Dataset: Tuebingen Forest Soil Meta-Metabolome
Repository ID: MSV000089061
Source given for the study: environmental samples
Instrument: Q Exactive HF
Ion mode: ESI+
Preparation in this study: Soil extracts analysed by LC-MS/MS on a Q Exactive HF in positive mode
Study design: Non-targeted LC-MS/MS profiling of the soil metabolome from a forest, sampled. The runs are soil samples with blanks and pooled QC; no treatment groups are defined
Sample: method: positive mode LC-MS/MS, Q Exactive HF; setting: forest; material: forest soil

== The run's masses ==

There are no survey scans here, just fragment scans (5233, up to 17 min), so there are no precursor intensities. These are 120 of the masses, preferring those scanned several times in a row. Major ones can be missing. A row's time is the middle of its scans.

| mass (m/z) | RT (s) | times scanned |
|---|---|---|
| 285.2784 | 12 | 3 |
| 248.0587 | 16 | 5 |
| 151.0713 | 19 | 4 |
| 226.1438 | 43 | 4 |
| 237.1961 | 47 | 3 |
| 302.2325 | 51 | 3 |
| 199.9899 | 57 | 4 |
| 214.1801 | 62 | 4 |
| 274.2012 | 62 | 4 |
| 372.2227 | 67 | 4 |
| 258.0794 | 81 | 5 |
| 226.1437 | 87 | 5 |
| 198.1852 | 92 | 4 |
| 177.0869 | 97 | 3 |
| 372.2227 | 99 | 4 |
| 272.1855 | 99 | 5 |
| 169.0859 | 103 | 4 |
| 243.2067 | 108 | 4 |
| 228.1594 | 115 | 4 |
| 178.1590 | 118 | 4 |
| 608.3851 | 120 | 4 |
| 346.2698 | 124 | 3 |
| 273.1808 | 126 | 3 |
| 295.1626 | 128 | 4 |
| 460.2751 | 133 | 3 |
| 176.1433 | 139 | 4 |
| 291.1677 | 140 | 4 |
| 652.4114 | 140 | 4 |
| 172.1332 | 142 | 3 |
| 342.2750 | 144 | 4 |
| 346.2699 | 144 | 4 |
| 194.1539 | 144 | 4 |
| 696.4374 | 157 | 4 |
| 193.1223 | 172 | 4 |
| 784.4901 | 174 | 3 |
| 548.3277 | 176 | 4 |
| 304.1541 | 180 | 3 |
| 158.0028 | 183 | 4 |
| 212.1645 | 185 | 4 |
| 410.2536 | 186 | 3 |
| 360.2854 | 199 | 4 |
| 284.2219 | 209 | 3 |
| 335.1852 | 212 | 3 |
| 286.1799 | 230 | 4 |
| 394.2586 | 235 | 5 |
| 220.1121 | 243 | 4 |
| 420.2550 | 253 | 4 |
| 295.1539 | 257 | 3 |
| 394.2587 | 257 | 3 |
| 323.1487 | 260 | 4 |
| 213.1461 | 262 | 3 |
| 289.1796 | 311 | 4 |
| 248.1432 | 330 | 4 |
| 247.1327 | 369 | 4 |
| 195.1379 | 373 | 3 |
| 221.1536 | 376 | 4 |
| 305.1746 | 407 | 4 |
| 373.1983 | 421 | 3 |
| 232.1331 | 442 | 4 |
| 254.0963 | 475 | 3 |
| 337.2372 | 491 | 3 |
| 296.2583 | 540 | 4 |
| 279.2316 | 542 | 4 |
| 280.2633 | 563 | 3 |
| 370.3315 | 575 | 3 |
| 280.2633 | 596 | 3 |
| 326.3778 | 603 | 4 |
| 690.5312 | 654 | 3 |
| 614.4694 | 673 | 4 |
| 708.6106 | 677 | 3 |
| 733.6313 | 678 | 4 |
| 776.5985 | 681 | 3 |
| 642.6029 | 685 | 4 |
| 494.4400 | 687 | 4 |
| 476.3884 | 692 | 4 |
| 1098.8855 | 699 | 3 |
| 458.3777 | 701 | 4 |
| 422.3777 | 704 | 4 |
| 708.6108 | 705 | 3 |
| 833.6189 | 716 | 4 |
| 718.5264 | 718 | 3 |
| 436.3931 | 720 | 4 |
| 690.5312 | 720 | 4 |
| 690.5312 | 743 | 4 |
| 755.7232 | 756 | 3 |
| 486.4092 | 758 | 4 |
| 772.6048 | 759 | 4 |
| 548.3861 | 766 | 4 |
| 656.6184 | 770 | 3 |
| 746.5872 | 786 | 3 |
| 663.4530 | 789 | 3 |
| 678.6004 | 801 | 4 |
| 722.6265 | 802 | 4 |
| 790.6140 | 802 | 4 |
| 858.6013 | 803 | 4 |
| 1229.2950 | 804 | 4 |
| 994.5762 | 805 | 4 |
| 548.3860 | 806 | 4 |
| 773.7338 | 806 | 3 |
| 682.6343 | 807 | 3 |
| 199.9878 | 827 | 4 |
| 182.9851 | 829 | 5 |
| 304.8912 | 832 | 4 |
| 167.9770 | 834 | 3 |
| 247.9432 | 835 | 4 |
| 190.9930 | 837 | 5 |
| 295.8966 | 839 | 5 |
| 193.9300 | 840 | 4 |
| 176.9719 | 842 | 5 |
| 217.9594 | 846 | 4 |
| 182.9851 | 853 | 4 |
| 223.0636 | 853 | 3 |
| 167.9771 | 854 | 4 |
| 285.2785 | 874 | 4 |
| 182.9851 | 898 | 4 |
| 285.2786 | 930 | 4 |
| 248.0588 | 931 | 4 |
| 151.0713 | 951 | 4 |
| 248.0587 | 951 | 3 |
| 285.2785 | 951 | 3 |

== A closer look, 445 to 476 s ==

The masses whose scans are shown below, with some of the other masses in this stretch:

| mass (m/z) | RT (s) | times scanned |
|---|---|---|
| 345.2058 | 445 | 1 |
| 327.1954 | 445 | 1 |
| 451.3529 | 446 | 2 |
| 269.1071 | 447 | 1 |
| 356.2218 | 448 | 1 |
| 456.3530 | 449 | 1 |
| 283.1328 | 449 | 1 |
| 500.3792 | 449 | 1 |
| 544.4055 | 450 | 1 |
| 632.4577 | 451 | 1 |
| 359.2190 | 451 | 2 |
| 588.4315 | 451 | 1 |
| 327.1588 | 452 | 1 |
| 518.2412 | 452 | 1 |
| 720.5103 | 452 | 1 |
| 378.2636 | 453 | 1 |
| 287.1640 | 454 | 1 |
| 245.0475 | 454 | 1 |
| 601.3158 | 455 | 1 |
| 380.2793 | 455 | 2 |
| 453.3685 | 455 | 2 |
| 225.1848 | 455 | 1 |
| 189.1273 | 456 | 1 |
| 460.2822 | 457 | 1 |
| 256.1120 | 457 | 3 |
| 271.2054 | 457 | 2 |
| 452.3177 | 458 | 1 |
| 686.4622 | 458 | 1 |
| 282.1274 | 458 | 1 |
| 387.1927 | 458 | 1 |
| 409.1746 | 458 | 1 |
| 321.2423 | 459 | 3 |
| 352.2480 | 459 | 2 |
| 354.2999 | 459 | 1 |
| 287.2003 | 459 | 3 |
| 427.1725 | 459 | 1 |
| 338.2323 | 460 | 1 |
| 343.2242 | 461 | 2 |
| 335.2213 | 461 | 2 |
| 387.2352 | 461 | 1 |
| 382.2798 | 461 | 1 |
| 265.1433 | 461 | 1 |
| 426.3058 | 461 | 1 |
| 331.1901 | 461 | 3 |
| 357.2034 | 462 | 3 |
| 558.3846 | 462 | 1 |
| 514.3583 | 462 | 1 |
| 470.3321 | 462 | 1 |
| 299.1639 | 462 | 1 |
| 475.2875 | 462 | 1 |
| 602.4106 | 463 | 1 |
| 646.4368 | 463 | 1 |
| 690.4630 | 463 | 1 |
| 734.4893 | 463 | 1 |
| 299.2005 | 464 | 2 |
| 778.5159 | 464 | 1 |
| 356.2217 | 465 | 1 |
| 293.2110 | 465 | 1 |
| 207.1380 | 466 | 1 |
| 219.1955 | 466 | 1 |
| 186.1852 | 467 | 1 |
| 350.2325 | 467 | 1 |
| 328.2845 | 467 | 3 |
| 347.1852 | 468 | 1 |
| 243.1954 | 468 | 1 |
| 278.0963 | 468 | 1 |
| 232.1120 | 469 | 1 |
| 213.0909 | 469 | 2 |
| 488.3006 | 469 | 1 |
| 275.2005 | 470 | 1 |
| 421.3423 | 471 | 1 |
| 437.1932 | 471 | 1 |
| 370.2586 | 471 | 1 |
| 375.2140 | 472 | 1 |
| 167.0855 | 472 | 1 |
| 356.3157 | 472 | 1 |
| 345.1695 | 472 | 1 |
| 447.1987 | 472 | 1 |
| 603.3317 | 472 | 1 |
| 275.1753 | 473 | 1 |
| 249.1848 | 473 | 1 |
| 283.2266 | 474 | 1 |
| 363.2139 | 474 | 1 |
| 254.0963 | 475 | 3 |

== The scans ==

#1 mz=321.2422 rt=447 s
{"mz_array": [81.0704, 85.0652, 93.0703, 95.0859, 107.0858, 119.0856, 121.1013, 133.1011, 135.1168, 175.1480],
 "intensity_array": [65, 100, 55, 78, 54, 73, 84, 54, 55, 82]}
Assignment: Composition C20H33O3+; not identified further.
Peak assignments: m/z 175.1480 C13H19+ (loss of C7H14O3) | m/z 135.1168 C10H15+ (loss of C10H18O3) | m/z 119.0856 C9H11+ | m/z 107.0858 C8H11+ | m/z 95.0859 C7H11+ | m/z 93.0703 C7H9+ | m/z 85.0652 C5H9O+ | m/z 81.0704 C6H9+

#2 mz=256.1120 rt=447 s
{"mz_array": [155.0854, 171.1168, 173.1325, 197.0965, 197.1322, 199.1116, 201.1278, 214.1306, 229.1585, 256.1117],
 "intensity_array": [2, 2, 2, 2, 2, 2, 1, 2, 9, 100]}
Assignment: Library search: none. Formula: undetermined.

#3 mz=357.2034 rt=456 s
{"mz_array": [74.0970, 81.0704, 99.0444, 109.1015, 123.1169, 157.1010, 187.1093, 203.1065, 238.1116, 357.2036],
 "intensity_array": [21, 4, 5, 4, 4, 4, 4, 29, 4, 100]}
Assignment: C20H30NaO4+; most likely C20H30O4 as [M+Na]+. No structure assigned.
Peak assignments: m/z 357.2036 C20H30NaO4+ precursor | m/z 203.1065 C13H15O2+ (loss of C7H15NaO2) | m/z 187.1093 C11H16NaO+ (loss of C9H14O3) | m/z 157.1010 C12H13+ | m/z 123.1169 C9H15+ | m/z 109.1015 C8H13+ | m/z 99.0444 C5H7O2+ | m/z 81.0704 C6H9+

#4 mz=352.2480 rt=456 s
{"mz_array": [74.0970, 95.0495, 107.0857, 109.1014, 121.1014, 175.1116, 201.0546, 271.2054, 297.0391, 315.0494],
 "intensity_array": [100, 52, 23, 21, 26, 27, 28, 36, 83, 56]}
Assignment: Ion formula probably C20H34NO4+.
Peak assignments: m/z 271.2054 C19H27O+ | m/z 175.1116 C12H15O+ (loss of C8H19NO3) | m/z 109.1014 C8H13+ | m/z 107.0857 C8H11+ | m/z 95.0495 C6H7O+

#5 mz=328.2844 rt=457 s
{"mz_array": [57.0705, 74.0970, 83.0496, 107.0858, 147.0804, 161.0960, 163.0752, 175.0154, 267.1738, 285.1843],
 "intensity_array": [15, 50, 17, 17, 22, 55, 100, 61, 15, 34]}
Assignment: Composition C19H38NO3+; not identified further.

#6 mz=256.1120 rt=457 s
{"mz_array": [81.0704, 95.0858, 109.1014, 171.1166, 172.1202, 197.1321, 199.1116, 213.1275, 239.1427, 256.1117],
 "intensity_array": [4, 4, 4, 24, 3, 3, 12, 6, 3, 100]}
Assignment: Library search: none. Formula: undetermined. By mass alone: 109.1014 C8H13+, 95.0858 C7H11+, 81.0704 C6H9+.

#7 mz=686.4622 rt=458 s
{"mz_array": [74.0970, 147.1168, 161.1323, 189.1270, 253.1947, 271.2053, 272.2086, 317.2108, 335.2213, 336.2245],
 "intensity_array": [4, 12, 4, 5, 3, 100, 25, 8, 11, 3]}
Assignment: C40H64NO8+; most likely C40H60O8 as [M+NH4]+. No structure assigned.
Peak assignments: m/z 335.2213 C20H31O4+ | m/z 317.2108 C20H29O3+ | m/z 271.2053 C19H27O+ | m/z 189.1270 C13H17O+ | m/z 161.1323 C12H17+

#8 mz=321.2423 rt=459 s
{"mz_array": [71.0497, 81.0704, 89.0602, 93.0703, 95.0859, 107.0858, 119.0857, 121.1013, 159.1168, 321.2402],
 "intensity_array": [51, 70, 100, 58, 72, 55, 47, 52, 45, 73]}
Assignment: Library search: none. Formula: undetermined. By mass alone: 119.0857 C9H11+, 107.0858 C8H11+, 95.0859 C7H11+, 93.0703 C7H9+, 89.0602 C4H9O2+, 81.0704 C6H9+, 71.0497 C4H7O+. Possible markers: 89.0602 (polyethylene glycol unit).

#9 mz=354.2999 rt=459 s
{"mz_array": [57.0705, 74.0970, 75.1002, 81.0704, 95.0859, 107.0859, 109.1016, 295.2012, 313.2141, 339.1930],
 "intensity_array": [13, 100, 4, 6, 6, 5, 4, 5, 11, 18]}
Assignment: Composition C21H40NO3+; not identified further.
Peak assignments: m/z 109.1016 C8H13+ | m/z 107.0859 C8H11+ | m/z 95.0859 C7H11+ | m/z 81.0704 C6H9+ | m/z 57.0705 C4H9+

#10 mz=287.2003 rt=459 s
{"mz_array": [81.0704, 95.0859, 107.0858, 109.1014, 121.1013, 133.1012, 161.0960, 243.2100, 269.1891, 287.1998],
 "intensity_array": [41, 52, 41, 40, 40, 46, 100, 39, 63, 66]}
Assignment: Composition C19H27O2+; not identified further.
Peak assignments: m/z 287.1998 C19H27O2+ precursor | m/z 161.0960 C11H13O+ (loss of C8H14O) | m/z 109.1014 C8H13+ (loss of C11H14O2) | m/z 107.0858 C8H11+ (loss of C11H16O2) | m/z 95.0859 C7H11+ (loss of C12H16O2) | m/z 81.0704 C6H9+

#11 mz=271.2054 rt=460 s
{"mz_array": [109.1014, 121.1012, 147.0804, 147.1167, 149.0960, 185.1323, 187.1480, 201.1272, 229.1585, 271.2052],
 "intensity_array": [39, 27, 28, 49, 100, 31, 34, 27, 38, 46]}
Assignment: Composition C19H27O+; not identified further.
Peak assignments: m/z 271.2052 C19H27O+ precursor | m/z 229.1585 C16H21O+ (loss of C3H6) | m/z 201.1272 C14H17O+ (loss of C5H10) | m/z 187.1480 C14H19+ (loss of C5H8O) | m/z 185.1323 C14H17+ (loss of C5H10O) | m/z 149.0960 C10H13O+ (loss of C9H14) | m/z 147.0804 C10H11O+ (loss of C9H16) | m/z 109.1014 C8H13+ (loss of C11H14O)

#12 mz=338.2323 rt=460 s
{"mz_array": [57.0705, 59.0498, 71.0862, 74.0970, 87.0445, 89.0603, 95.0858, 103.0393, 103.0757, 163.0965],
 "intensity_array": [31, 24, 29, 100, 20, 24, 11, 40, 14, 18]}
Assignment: Composition C19H32NO4+; not identified further.
Peak assignments: m/z 163.0965 C7H15O4+ (loss of C12H17N) | m/z 103.0757 C5H11O2+ | m/z 103.0393 C4H7O3+ | m/z 95.0858 C7H11+ | m/z 87.0445 C4H7O2+ | m/z 71.0862 C5H11+ | m/z 59.0498 C3H7O+ | m/z 57.0705 C4H9+

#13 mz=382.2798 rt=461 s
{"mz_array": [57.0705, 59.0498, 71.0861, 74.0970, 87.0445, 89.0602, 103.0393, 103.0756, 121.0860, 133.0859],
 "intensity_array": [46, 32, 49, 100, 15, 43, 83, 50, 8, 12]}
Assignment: Composition C18H40NO7+; not identified further.
Peak assignments: m/z 103.0756 C5H11O2+ | m/z 103.0393 C4H7O3+ | m/z 89.0602 C4H9O2+ | m/z 87.0445 C4H7O2+ | m/z 71.0861 C5H11+ | m/z 59.0498 C3H7O+ | m/z 57.0705 C4H9+

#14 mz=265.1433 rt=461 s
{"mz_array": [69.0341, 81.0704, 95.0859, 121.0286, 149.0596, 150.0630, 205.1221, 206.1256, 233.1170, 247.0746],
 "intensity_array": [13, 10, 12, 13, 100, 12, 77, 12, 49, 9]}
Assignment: C15H21O4+; most likely C15H20O4 as [M+H]+. No structure assigned.
Peak assignments: m/z 233.1170 C14H17O3+ (loss of CH4O) | m/z 205.1221 C13H17O2+ (loss of C2H4O2) | m/z 149.0596 C9H9O2+ (loss of C6H12O2) | m/z 121.0286 C7H5O2+ (loss of C8H16O2) | m/z 95.0859 C7H11+ (loss of C8H10O4) | m/z 81.0704 C6H9+ (loss of C9H12O4) | m/z 69.0341 C4H5O+ (loss of C11H16O3)

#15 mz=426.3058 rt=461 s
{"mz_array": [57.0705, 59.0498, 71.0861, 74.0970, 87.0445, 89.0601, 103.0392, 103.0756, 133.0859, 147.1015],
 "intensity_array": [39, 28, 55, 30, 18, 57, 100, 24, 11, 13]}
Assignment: Composition C20H44NO8+; not identified further. Class: Carboxylic acids and derivatives.
Peak assignments: m/z 147.1015 C7H15O3+ | m/z 103.0756 C5H11O2+ | m/z 103.0392 C4H7O3+ | m/z 89.0601 C4H9O2+ | m/z 87.0445 C4H7O2+ | m/z 71.0861 C5H11+ | m/z 59.0498 C3H7O+ | m/z 57.0705 C4H9+

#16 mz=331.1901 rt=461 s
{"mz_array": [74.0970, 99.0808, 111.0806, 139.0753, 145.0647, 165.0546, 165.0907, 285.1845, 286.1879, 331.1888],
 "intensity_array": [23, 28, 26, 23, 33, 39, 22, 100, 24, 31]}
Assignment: C20H27O4+; most likely C20H26O4 as [M+H]+. No structure assigned.
Peak assignments: m/z 331.1888 C20H27O4+ precursor | m/z 285.1845 C19H25O2+ (loss of CH2O2) | m/z 165.0907 C10H13O2+ (loss of C10H14O2) | m/z 165.0546 C9H9O3+ (loss of C11H18O) | m/z 145.0647 C10H9O+ (loss of C10H18O3) | m/z 139.0753 C8H11O2+ (loss of C12H16O2) | m/z 111.0806 C7H11O+ | m/z 99.0808 C6H11O+

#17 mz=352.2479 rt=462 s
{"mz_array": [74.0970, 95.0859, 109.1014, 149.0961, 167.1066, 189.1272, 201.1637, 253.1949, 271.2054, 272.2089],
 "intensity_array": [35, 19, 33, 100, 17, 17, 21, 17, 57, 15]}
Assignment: Composition C20H34NO4+; not identified further. Class: Prenol lipids.
Peak assignments: m/z 271.2054 C19H27O+ | m/z 253.1949 C19H25+ | m/z 201.1637 C15H21+ (loss of C5H13NO4) | m/z 189.1272 C13H17O+ (loss of C7H17NO3) | m/z 167.1066 C10H15O2+ (loss of C10H19NO2) | m/z 149.0961 C10H13O+ | m/z 109.1014 C8H13+ | m/z 95.0859 C7H11+

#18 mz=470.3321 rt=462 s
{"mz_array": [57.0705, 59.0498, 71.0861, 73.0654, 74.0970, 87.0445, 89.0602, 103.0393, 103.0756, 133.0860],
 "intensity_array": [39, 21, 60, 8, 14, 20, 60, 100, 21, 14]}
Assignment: [M+NH4]+ of C22H44O9; a weak lead is CCCCCCCCOCCOCCOCCOCCOCCOCCOCC(=O)O or something close to it.
Peak assignments: m/z 103.0756 C5H11O2+ | m/z 103.0393 C4H7O3+ | m/z 89.0602 C4H9O2+ | m/z 87.0445 C4H7O2+ | m/z 73.0654 C4H9O+ | m/z 71.0861 C5H11+ | m/z 59.0498 C3H7O+ | m/z 57.0705 C4H9+
Structure candidates for C22H44O9 [M+NH4]+, most likely first: CCCCCCCCOCCOCCOCCOCCOCCOCCOCC(=O)O (41%) | other (59%)

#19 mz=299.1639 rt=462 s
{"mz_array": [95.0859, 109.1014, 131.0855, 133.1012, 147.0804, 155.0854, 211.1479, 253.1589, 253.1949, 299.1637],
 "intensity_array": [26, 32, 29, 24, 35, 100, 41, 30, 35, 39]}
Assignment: Composition C19H23O3+; not identified further.
Peak assignments: m/z 299.1637 C19H23O3+ precursor | m/z 253.1589 C18H21O+ (loss of CH2O2) | m/z 211.1479 C16H19+ (loss of C3H4O3) | m/z 155.0854 C12H11+ (loss of C7H12O3) | m/z 147.0804 C10H11O+ (loss of C9H12O2) | m/z 109.1014 C8H13+ (loss of C11H10O3) | m/z 95.0859 C7H11+

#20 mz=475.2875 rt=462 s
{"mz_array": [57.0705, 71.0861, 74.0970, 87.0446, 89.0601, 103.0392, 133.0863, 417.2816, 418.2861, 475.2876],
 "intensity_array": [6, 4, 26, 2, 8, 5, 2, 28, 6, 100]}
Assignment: Comes out with scan 18, and together they fit one molecule, C22H44O9, as [M+NH4]+ there and [M+Na]+ here. That would make the ion C22H44NaO9+.
Peak assignments: m/z 475.2876 C22H44NaO9+ precursor | m/z 417.2816 C20H42NaO7+ (loss of C2H2O2) | m/z 103.0392 C4H7O3+ | m/z 89.0601 C4H9O2+ | m/z 87.0446 C4H7O2+ | m/z 71.0861 C5H11+ | m/z 57.0705 C4H9+

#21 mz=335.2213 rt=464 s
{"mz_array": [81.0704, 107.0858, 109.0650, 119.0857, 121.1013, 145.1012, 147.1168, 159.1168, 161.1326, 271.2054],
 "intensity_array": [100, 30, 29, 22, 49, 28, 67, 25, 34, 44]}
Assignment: C20H31O4+; most likely C20H30O4 as [M+H]+. No structure assigned.
Peak assignments: m/z 271.2054 C19H27O+ (loss of CH2O2 + H2O) | m/z 161.1326 C12H17+ (loss of C8H14O4) | m/z 119.0857 C9H11+ | m/z 109.0650 C7H9O+ | m/z 107.0858 C8H11+ | m/z 81.0704 C6H9+
Structure candidates for C20H30O4 [M+H]+, most likely first: C=CC1(C)CC(O)C2(CCC3C(C)(C(=O)O)CCCC3(C)C2=O)C1 (13%) | CC1(C(=O)O)CCCC2(C)C3CCC4CC3(CCC12)CC4C(=O)O (6%) | CC(C)C1=CC23CCC4C(C)(C(=O)O)CCCC4(C)C2CC1OO3 (5%) | CC1C(=O)C23CCC4C(C)(C(=O)O)CCCC4(C)C2(O)CCC1C3 (4%) | Agathic acid, C=C1CCC2C(C)(C(=O)O)CCCC2(C)C1CCC(C)=CC(=O)O (3%) | other (69%)

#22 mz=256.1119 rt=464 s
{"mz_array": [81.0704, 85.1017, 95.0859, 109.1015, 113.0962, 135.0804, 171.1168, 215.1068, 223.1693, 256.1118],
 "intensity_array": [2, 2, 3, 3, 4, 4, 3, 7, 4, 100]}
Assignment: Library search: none. Formula: undetermined. By mass alone: 135.0804 C9H11O+, 113.0962 C7H13O+, 109.1015 C8H13+, 95.0859 C7H11+, 85.1017 C6H13+, 81.0704 C6H9+.

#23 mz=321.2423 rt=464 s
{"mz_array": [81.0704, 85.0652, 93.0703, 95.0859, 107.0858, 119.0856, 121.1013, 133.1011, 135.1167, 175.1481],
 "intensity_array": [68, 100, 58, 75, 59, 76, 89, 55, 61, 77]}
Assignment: C20H33O3+; most likely C20H32O3 as [M+H]+. No structure assigned.
Peak assignments: m/z 175.1481 C13H19+ (loss of C7H14O3) | m/z 135.1167 C10H15+ (loss of C10H18O3) | m/z 119.0856 C9H11+ | m/z 107.0858 C8H11+ | m/z 95.0859 C7H11+ | m/z 93.0703 C7H9+ | m/z 85.0652 C5H9O+ | m/z 81.0704 C6H9+

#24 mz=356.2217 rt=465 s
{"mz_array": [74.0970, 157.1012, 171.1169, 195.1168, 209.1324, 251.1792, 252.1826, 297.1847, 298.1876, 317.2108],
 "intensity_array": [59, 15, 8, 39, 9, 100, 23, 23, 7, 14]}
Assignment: Composition C22H30NO3+; not identified further.
Peak assignments: m/z 317.2108 C20H29O3+ (loss of C2HN) | m/z 297.1847 C20H25O2+ (loss of C2H5NO) | m/z 251.1792 C19H23+ (loss of C3H7NO3) | m/z 209.1324 C16H17+ (loss of C6H13NO3) | m/z 195.1168 C15H15+ (loss of C7H15NO3) | m/z 171.1169 C13H15+ (loss of C9H15NO3) | m/z 157.1012 C12H13+ (loss of C10H17NO3) | m/z 74.0970 C4H12N+

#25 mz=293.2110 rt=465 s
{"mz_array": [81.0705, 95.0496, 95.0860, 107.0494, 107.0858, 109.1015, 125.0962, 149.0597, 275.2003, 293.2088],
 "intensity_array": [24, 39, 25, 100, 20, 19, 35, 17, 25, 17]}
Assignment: Composition C18H29O3+; not identified further.
Peak assignments: m/z 293.2088 C18H29O3+ precursor | m/z 275.2003 C18H27O2+ (loss of H2O) | m/z 149.0597 C9H9O2+ (loss of C9H20O) | m/z 125.0962 C8H13O+ (loss of C10H16O2) | m/z 109.1015 C8H13+ (loss of C10H16O3) | m/z 107.0858 C8H11+ (loss of C10H18O3) | m/z 107.0494 C7H7O+ (loss of C11H22O2) | m/z 95.0860 C7H11+ (loss of C11H18O3) | m/z 95.0496 C6H7O+ (loss of C12H22O2) | m/z 81.0705 C6H9+

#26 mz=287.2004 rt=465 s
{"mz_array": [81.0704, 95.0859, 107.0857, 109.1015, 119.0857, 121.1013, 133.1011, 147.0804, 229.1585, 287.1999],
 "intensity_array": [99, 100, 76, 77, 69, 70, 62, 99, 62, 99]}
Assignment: Composition C19H27O2+; not identified further.
Peak assignments: m/z 287.1999 C19H27O2+ precursor | m/z 229.1585 C16H21O+ (loss of C3H6O) | m/z 147.0804 C10H11O+ (loss of C9H16O) | m/z 119.0857 C9H11+ (loss of C10H16O2) | m/z 109.1015 C8H13+ (loss of C11H14O2) | m/z 107.0857 C8H11+ (loss of C11H16O2) | m/z 95.0859 C7H11+ (loss of C12H16O2) | m/z 81.0704 C6H9+

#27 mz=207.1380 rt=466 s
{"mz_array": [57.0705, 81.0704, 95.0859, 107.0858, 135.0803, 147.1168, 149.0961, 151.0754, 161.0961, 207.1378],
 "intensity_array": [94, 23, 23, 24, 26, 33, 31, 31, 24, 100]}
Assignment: C13H19O2+; most likely C13H18O2 as [M+H]+. No structure assigned.
Peak assignments: m/z 207.1378 C13H19O2+ precursor | m/z 161.0961 C11H13O+ (loss of C2H6O) | m/z 151.0754 C9H11O2+ (loss of C4H8) | m/z 149.0961 C10H13O+ (loss of C3H6O) | m/z 135.0803 C9H11O+ (loss of C4H8O) | m/z 107.0858 C8H11+ (loss of C5H8O2) | m/z 95.0859 C7H11+ (loss of C6H8O2) | m/z 81.0704 C6H9+ (loss of C7H10O2) | m/z 57.0705 C4H9+ (loss of C9H10O2)

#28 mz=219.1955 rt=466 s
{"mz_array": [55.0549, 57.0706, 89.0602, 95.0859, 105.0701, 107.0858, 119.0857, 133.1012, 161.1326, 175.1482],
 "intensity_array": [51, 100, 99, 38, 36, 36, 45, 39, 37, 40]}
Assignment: C12H27O3+; most likely C12H26O3 as [M+H]+. No structure assigned.
Peak assignments: m/z 107.0858 C8H11+ | m/z 95.0859 C7H11+ | m/z 57.0706 C4H9+ (loss of C8H18O3) | m/z 55.0549 C4H7+

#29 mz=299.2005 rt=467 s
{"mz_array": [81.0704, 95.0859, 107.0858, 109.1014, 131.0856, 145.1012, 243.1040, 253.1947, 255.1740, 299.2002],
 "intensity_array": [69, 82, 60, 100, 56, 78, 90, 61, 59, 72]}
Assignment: Composition C20H27O2+; not identified further.
Peak assignments: m/z 299.2002 C20H27O2+ precursor | m/z 255.1740 C18H23O+ (loss of C2H4O) | m/z 253.1947 C19H25+ (loss of CH2O2) | m/z 109.1014 C8H13+ (loss of C12H14O2) | m/z 107.0858 C8H11+ (loss of C12H16O2) | m/z 95.0859 C7H11+ | m/z 81.0704 C6H9+

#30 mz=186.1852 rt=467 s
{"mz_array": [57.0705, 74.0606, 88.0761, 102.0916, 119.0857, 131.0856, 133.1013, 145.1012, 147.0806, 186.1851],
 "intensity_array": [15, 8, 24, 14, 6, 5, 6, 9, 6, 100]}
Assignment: C11H24NO+; most likely C11H23NO as [M+H]+. No structure assigned.
Peak assignments: m/z 186.1851 C11H24NO+ precursor | m/z 102.0916 C5H12NO+ (loss of C6H12) | m/z 88.0761 C4H10NO+ (loss of C7H14) | m/z 74.0606 C3H8NO+ (loss of C8H16) | m/z 57.0705 C4H9+ (loss of C7H15NO)
Structure candidates for C11H23NO [M+H]+, most likely first: undecanamide, CCCCCCCCCCC(N)=O (27%) | other (73%)

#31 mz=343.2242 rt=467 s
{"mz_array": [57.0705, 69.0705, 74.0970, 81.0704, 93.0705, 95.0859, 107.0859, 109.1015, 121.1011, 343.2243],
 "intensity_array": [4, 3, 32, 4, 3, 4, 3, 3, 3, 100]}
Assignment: Appears at about the same time as scan 23, and together they fit one molecule, C20H32O3, as [M+H]+ there and [M+Na]+ here. So this ion is probably C20H32NaO3+.

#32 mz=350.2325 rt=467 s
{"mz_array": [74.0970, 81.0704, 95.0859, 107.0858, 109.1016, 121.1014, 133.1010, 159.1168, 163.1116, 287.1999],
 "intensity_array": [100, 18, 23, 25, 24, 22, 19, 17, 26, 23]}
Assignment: Composition C20H32NO4+; not identified further.
Peak assignments: m/z 163.1116 C11H15O+ (loss of C9H17NO3) | m/z 109.1016 C8H13+ | m/z 107.0858 C8H11+ | m/z 95.0859 C7H11+ | m/z 81.0704 C6H9+

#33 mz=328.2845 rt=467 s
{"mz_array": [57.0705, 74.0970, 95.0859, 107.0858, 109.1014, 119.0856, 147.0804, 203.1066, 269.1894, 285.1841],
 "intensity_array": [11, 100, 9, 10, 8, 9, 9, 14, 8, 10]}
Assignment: Ion formula probably C19H38NO3+.
Peak assignments: m/z 147.0804 C10H11O+ | m/z 119.0856 C9H11+ | m/z 109.1014 C8H13+ | m/z 107.0858 C8H11+ | m/z 95.0859 C7H11+ | m/z 74.0970 C4H12N+ | m/z 57.0705 C4H9+

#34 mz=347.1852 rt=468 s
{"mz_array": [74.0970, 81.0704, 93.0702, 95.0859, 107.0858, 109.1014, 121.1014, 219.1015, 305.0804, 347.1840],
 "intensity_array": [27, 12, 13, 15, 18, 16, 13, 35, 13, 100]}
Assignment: Composition C20H27O5+; not identified further.
Peak assignments: m/z 347.1840 C20H27O5+ precursor | m/z 219.1015 C13H15O3+ (loss of C7H12O2) | m/z 109.1014 C8H13+ | m/z 107.0858 C8H11+ | m/z 95.0859 C7H11+ | m/z 93.0702 C7H9+ | m/z 81.0704 C6H9+

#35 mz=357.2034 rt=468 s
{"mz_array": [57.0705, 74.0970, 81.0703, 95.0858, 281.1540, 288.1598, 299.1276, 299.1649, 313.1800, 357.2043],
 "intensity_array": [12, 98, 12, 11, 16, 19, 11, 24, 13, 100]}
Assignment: Ion formula probably C20H30NaO4+.

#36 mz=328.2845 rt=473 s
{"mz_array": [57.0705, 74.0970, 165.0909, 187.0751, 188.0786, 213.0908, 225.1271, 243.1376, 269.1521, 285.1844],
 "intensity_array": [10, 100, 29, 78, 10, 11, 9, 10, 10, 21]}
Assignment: Composition C19H38NO3+; not identified further. Some main peaks are unassigned, so the spectrum may be mixed.

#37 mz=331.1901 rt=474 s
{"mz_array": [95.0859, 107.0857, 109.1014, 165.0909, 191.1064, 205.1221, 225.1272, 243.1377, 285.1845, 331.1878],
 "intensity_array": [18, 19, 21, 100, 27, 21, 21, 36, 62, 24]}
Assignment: Composition C20H27O4+; not identified further.
Peak assignments: m/z 331.1878 C20H27O4+ precursor | m/z 285.1845 C19H25O2+ (loss of CH2O2) | m/z 243.1377 C16H19O2+ (loss of C4H8O2) | m/z 225.1272 C16H17O+ (loss of C4H10O3) | m/z 205.1221 C13H17O2+ (loss of C7H10O2) | m/z 191.1064 C12H15O2+ (loss of C8H12O2) | m/z 165.0909 C10H13O2+ (loss of C10H14O2) | m/z 109.1014 C8H13+ | m/z 107.0857 C8H11+ | m/z 95.0859 C7H11+

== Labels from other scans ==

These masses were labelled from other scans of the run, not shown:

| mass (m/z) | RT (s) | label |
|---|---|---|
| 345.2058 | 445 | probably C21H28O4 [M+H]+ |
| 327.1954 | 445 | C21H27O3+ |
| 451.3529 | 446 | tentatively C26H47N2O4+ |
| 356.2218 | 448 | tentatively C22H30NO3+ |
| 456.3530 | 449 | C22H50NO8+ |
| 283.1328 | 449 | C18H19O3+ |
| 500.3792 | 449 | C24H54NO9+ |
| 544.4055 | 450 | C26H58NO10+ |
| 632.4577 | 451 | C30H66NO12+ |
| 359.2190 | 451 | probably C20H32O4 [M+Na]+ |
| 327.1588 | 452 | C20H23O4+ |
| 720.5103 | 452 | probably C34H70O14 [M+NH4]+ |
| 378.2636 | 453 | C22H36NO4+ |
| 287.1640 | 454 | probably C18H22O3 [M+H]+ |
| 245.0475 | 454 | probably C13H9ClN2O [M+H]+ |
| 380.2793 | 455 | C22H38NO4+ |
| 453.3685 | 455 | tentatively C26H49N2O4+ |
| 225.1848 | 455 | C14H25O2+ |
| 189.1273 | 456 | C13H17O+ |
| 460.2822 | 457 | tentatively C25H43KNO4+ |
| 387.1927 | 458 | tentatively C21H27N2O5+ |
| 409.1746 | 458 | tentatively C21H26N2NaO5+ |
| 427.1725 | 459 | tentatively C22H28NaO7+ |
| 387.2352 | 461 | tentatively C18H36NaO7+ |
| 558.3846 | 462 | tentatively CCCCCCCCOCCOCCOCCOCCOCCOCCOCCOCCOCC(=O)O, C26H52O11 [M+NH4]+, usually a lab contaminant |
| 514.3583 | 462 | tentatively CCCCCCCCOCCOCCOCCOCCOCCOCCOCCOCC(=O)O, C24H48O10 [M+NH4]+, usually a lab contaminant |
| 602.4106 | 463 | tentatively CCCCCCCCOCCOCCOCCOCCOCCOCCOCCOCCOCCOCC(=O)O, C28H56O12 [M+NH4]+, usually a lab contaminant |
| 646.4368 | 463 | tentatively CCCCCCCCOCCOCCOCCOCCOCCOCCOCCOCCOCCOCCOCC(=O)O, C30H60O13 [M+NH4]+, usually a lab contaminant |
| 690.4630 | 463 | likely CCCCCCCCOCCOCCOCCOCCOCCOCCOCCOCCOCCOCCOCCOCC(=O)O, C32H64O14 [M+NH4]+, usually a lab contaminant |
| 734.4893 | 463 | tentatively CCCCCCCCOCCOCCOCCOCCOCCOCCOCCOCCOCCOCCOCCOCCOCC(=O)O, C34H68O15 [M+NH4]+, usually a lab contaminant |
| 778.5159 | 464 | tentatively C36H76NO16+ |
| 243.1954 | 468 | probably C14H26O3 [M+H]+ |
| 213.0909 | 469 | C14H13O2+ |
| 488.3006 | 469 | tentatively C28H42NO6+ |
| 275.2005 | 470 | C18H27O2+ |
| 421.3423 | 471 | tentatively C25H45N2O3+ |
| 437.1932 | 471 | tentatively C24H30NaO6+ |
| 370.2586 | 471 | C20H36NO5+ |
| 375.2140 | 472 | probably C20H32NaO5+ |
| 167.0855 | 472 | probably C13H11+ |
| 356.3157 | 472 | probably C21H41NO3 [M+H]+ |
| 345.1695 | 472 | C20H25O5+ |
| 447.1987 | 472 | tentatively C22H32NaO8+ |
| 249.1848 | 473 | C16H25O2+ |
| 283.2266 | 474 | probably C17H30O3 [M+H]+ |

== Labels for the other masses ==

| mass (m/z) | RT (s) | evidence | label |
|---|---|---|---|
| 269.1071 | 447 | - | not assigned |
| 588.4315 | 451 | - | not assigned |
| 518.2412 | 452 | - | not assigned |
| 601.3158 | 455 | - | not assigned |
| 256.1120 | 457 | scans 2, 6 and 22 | not assigned |
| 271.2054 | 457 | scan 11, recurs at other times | C19H27O+ (perhaps background, or a peak's tail) |
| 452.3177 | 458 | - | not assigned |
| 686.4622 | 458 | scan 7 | probably C40H60O8 [M+NH4]+ |
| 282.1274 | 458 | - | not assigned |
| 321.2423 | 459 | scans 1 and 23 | probably C20H32O3 [M+H]+ |
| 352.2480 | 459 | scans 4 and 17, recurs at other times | tentatively C20H34NO4+ (perhaps background, or a peak's tail) |
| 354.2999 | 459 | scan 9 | C21H40NO3+ |
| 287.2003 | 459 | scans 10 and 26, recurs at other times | C19H27O2+ (perhaps background, or a peak's tail) |
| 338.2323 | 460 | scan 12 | C19H32NO4+ |
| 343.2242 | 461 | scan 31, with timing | probably [M+Na]+ of the molecule that gives 321.2423 (C20H32O3) |
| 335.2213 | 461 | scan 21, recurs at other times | probably C20H30O4 [M+H]+ (perhaps background, or a peak's tail) |
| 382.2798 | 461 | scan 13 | C18H40NO7+ |
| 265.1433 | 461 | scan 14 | probably C15H20O4 [M+H]+ |
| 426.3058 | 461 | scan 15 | C20H44NO8+ |
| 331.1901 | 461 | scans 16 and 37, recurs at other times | probably C20H26O4 [M+H]+ (perhaps background, or a peak's tail) |
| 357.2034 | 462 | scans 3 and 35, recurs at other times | probably C20H30O4 [M+Na]+ (perhaps background, or a peak's tail) |
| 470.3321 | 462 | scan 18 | tentatively CCCCCCCCOCCOCCOCCOCCOCCOCCOCC(=O)O or an isomer, C22H44O9 [M+NH4]+, usually a lab contaminant |
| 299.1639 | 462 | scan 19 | C19H23O3+ |
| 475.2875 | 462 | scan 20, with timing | probably [M+Na]+ of the molecule that gives 470.3321 (tentatively CCCCCCCCOCCOCCOCCOCCOCCOCCOCC(=O)O or an isomer), usually a lab contaminant |
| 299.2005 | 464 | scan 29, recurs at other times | C20H27O2+ (perhaps background, or a peak's tail) |
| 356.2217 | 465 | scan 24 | C22H30NO3+ |
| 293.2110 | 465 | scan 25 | C18H29O3+ |
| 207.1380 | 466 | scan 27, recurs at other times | probably C13H18O2 [M+H]+ (perhaps background, or a peak's tail) |
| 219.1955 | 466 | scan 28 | probably C12H26O3 [M+H]+ |
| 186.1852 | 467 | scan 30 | probably C11H23NO [M+H]+ |
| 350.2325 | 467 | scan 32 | C20H32NO4+ |
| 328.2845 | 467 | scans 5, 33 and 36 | probably C19H38NO3+ |
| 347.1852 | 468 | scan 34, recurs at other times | C20H27O5+ (perhaps background, or a peak's tail) |
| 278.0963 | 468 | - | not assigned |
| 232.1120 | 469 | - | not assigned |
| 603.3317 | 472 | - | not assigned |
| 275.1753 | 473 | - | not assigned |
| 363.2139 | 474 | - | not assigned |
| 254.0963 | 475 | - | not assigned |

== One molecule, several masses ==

- At 459 s, 2 masses probably come from one molecule, C20H32O3: 321.2423 [M+H]+ and 343.2242 [M+Na]+.
- At 462 s, 2 masses probably come from one molecule, tentatively CCCCCCCCOCCOCCOCCOCCOCCOCCOCC(=O)O or an isomer (C22H44O9), usually a lab contaminant: 470.3321 [M+NH4]+ and 475.2875 [M+Na]+.